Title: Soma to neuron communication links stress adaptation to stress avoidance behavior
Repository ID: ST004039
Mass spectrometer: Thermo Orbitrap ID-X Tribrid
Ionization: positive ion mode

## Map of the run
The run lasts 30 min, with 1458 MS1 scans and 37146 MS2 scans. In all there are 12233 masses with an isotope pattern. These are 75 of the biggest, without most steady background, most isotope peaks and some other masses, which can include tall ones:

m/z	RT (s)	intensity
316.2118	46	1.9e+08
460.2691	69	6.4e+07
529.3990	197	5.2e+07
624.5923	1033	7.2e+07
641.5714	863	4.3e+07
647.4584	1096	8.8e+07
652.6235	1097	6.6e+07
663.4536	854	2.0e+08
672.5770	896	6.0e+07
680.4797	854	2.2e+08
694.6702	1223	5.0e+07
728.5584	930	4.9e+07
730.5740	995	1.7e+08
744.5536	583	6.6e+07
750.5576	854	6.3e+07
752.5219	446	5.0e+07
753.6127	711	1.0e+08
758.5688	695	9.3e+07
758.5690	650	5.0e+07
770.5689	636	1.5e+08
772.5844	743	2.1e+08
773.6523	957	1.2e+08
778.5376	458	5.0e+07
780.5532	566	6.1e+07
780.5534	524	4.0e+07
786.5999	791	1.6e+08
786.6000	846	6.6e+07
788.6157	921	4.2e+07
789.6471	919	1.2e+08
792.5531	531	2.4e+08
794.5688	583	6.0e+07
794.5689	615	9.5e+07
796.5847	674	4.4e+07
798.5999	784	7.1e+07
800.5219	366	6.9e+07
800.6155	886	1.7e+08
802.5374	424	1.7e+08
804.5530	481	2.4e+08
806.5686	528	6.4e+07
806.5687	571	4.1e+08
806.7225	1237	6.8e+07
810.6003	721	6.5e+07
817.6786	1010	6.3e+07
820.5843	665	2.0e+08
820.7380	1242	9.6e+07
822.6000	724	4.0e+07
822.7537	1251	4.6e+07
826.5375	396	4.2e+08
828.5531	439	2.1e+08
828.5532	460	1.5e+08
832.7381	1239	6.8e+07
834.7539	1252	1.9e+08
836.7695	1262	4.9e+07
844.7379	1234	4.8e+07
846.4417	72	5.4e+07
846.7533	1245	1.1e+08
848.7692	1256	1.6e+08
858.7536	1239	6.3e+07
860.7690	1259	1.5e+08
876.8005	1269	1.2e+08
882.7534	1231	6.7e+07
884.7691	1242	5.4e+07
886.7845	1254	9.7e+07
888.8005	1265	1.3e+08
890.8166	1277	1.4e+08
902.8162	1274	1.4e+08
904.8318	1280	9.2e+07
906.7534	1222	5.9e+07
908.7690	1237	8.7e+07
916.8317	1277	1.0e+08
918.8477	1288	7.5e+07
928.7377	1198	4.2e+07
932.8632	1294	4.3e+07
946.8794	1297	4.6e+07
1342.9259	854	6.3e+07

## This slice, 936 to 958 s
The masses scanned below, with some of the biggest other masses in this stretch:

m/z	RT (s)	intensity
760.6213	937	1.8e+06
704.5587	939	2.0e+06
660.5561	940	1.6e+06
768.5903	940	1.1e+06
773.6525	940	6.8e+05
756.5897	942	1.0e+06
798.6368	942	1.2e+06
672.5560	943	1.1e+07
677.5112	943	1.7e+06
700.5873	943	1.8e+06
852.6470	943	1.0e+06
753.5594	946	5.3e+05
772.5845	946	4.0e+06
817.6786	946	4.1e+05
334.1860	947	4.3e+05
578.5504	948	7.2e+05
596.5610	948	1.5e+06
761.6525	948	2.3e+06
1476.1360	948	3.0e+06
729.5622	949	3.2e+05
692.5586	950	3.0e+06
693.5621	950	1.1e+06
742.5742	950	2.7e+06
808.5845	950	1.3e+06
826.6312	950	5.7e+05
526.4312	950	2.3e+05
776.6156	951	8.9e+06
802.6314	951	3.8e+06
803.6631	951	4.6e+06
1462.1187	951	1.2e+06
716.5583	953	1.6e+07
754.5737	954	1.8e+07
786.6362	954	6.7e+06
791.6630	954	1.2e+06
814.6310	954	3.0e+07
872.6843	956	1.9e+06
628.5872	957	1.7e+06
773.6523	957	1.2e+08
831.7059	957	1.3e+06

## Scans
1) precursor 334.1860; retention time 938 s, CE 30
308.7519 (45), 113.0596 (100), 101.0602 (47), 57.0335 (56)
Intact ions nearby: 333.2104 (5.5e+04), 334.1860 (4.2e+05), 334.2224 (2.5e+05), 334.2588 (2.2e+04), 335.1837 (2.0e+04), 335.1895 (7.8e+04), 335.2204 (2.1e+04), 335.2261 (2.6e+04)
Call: Ion formula probably C15H28NO7+. A better scan would help confirm this. Estimated probability 0.90.
Fragment ions:
57.0335 C3H5O+
101.0602 C5H9O2+
113.0596 C6H9O2+

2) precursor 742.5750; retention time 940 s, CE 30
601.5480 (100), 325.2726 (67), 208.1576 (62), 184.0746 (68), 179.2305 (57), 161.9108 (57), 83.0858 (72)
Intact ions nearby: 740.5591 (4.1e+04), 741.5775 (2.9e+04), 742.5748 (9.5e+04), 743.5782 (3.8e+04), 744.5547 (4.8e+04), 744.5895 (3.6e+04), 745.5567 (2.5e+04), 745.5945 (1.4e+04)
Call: Ion formula probably C42H81NO7P+. A better scan would help confirm this. Estimated probability 0.88.
Fragment ions:
83.0858 C6H11+
325.2726 C20H37O3+

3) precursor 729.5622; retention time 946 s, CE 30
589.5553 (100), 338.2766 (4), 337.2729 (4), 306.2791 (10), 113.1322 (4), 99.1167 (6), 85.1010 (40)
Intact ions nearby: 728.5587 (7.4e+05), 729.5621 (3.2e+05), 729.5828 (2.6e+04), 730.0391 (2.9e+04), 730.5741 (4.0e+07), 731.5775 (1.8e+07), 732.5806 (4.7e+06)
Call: Ion formula probably C41H79NO7P+. Estimated probability 0.83. Likely class: Glycerophospholipids. The selected precursor is its M+1 isotope peak.

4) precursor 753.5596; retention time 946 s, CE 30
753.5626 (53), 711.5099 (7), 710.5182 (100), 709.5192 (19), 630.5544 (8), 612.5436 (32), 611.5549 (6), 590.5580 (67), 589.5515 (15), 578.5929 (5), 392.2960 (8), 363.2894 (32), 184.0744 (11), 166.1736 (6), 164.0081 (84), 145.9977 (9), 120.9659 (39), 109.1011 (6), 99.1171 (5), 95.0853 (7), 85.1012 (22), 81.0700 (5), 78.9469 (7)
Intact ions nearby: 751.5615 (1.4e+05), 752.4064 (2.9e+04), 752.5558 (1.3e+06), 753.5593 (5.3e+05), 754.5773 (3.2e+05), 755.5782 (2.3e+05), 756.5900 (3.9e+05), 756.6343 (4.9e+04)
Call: Ion formula probably C41H80NNaO7P+. Estimated probability 0.86. Likely class: Glycerophospholipids. The selected precursor is its M+1 isotope peak.

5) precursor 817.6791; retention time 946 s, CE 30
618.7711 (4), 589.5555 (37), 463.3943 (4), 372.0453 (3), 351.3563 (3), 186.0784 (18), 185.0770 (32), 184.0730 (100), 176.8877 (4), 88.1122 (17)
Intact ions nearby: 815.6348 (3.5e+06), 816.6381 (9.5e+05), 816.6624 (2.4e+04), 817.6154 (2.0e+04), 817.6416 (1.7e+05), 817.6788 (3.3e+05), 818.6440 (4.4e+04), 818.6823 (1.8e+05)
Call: Probably PC O-38:2, C46H90NO7P, as [M+NH4]+. Estimated probability 0.73.
Fragment ions:
88.1122 C5H14N+
184.0730 C5H15NO4P+
589.5555 C39H73O3+

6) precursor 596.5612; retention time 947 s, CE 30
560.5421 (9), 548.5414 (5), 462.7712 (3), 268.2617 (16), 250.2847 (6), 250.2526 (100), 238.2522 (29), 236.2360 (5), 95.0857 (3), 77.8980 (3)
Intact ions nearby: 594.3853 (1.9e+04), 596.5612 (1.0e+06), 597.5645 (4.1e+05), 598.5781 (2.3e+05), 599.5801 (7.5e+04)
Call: Probably Cer 37:1;O3, C37H73NO4, as [M+H]+. Estimated probability 0.88.
Fragment ions:
236.2360 C16H30N+
238.2522 C16H32N+
250.2526 C17H32N+

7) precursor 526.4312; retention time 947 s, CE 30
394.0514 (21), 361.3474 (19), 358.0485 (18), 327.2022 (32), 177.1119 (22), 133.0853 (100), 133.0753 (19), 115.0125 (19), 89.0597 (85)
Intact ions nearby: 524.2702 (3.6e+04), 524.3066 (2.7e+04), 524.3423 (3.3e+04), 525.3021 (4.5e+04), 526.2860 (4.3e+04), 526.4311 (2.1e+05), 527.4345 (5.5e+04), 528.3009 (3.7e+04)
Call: Likely formula C27H56O8 ([M+NH4]+, ion C27H60NO8+). Estimated probability 0.94. Likely class: Organooxygen compounds.
Possible structures for C27H56O8 [M+NH4]+ (probability):
CCCCCCCCCCCCCOCCOCCOCCOCCOCCOCCOCCO (0.19)
CCCCCCCCCCCC(C)OCCOCCOCCOCCOCCOCCOCCO (in silico) (0.10)
something else (0.71)

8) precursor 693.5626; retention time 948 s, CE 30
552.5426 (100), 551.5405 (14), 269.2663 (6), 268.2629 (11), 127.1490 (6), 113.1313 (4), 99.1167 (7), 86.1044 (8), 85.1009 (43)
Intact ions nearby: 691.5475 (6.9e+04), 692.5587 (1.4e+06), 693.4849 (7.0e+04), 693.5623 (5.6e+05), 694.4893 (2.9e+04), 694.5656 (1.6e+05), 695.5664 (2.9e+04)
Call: Ion formula probably C38H79NO7P+. The selected precursor is its M+1 isotope peak.

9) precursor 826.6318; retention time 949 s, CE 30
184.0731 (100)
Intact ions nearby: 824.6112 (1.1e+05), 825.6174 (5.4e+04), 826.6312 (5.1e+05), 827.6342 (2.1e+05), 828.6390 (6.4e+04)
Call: Ion formula C47H89NO8P+; adduct and structure open. Estimated probability 0.99. Likely class: Glycerophospholipids.
Fragment ions:
184.0731 C5H15NO4P+

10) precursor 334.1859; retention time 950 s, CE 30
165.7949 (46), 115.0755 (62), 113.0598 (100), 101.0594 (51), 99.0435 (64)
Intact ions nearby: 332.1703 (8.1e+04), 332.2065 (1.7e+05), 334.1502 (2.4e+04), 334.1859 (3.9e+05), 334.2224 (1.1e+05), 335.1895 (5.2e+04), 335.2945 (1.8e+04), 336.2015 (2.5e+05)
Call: Ion formula C15H28NO7+; adduct and structure open. Estimated probability 0.92.
Fragment ions:
99.0435 C5H7O2+
101.0594 C5H9O2+
113.0598 C6H9O2+
115.0755 C6H11O2+

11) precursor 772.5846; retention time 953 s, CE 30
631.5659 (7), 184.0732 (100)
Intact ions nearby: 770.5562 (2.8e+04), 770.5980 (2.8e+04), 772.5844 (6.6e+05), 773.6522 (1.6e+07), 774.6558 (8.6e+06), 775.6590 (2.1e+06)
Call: Ion formula C43H83NO8P+; adduct and structure open. Estimated probability 1.00. Likely class: Glycerophospholipids.
Fragment ions:
184.0732 C5H15NO4P+
631.5659 C41H75O4+

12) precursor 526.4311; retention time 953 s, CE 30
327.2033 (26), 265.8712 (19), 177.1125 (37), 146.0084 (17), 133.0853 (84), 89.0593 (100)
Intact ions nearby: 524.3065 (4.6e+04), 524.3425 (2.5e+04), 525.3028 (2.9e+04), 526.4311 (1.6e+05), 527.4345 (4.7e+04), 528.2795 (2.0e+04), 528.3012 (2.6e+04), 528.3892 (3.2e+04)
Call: Likely formula C27H56O8 ([M+NH4]+, ion C27H60NO8+). Estimated probability 0.97. Likely class: Organooxygen compounds.
Possible structures for C27H56O8 [M+NH4]+ (probability):
CCCCCCCCCCCCCOCCOCCOCCOCCOCCOCCOCCO (0.19)
CCCCCCCCCCCC(C)OCCOCCOCCOCCOCCOCCOCCO (in silico) (0.10)
something else (0.71)

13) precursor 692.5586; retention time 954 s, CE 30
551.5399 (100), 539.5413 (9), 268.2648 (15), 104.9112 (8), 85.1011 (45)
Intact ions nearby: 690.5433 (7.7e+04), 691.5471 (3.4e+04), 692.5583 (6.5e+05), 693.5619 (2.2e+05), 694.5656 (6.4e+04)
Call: Ion formula C38H79NO7P+; adduct and structure open. Estimated probability 0.96. Likely class: Glycerophospholipids.
Fragment ions:
85.1011 C6H13+
551.5399 C36H71O3+

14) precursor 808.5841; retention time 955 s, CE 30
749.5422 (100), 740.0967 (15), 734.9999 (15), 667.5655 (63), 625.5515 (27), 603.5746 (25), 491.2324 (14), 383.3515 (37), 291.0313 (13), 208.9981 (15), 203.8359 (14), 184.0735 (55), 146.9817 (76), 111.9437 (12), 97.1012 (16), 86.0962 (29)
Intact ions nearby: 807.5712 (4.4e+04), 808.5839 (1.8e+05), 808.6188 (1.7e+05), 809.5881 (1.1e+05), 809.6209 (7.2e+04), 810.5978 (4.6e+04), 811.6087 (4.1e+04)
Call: Ion formula C44H84NNaO8P+; adduct and structure open. Estimated probability 0.90. Likely class: Glycerophospholipids. Another ion of the same compound would help confirm this.
Fragment ions:
86.0962 C5H12N+
97.1012 C7H13+
146.9817 C2H5NaO4P+
383.3515 C24H47O3+
625.5515 C40H74NaO3+
749.5422 C42H79NaO7P+ loss of C2H5NO

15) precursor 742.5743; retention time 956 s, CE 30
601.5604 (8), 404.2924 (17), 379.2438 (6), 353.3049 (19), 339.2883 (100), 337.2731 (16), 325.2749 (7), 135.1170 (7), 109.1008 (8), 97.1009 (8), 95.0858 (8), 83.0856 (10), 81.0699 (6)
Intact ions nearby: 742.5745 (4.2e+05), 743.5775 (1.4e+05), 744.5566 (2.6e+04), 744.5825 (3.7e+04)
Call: Ion formula probably C42H81NO7P+.
Fragment ions:
81.0699 C6H9+
83.0856 C6H11+
95.0858 C7H11+
97.1009 C7H13+
109.1008 C8H13+
135.1170 C10H15+
337.2731 C21H37O3+
339.2883 C21H39O3+
353.3049 C22H41O3+
404.2924 C21H43NO4P+

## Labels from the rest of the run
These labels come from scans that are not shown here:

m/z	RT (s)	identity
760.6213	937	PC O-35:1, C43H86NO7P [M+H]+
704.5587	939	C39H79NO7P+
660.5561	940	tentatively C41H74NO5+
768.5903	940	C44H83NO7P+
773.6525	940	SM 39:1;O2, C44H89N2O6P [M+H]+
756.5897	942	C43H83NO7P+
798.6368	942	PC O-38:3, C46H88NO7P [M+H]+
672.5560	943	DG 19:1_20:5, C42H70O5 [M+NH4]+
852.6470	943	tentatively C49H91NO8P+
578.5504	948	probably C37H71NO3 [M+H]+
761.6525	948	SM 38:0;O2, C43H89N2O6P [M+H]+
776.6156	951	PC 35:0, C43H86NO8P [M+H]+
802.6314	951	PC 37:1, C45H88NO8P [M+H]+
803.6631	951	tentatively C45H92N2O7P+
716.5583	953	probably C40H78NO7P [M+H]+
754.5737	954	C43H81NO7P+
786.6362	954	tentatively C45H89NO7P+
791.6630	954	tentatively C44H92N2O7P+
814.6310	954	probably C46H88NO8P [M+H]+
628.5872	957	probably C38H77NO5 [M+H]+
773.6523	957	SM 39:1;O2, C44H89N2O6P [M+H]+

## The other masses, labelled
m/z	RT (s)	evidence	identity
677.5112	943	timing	probably [M+Na]+ of the molecule that gives 672.5560 (DG 19:1_20:5)
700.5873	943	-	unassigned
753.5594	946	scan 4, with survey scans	probably an isotope peak of 752.5558
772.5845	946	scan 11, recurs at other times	C43H83NO8P+ (perhaps background, or a peak's tail)
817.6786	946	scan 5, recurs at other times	likely PC O-38:2, C46H90NO7P [M+NH4]+ (perhaps background, or a peak's tail)
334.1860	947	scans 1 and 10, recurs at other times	tentatively C15H28NO7+ (perhaps background, or a peak's tail)
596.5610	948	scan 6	likely Cer 37:1;O3, C37H73NO4 [M+H]+
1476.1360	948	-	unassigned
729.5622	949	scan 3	perhaps an isotope peak of C41H79NO7P+
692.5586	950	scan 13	C38H79NO7P+
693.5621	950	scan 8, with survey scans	probably an isotope peak of 692.5586
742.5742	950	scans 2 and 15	tentatively C42H81NO7P+
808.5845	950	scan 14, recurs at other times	probably C44H84NNaO8P+ (perhaps background, or a peak's tail)
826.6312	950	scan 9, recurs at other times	C47H89NO8P+ (perhaps background, or a peak's tail)
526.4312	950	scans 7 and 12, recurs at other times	probably C27H56O8 [M+NH4]+ (perhaps background, or a peak's tail)
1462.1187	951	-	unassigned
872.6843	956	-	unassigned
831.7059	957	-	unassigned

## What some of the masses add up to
- At 943 s, 2 masses probably come from one molecule, DG 19:1_20:5 (C42H70O5): 672.5560 [M+NH4]+ and 677.5112 [M+Na]+.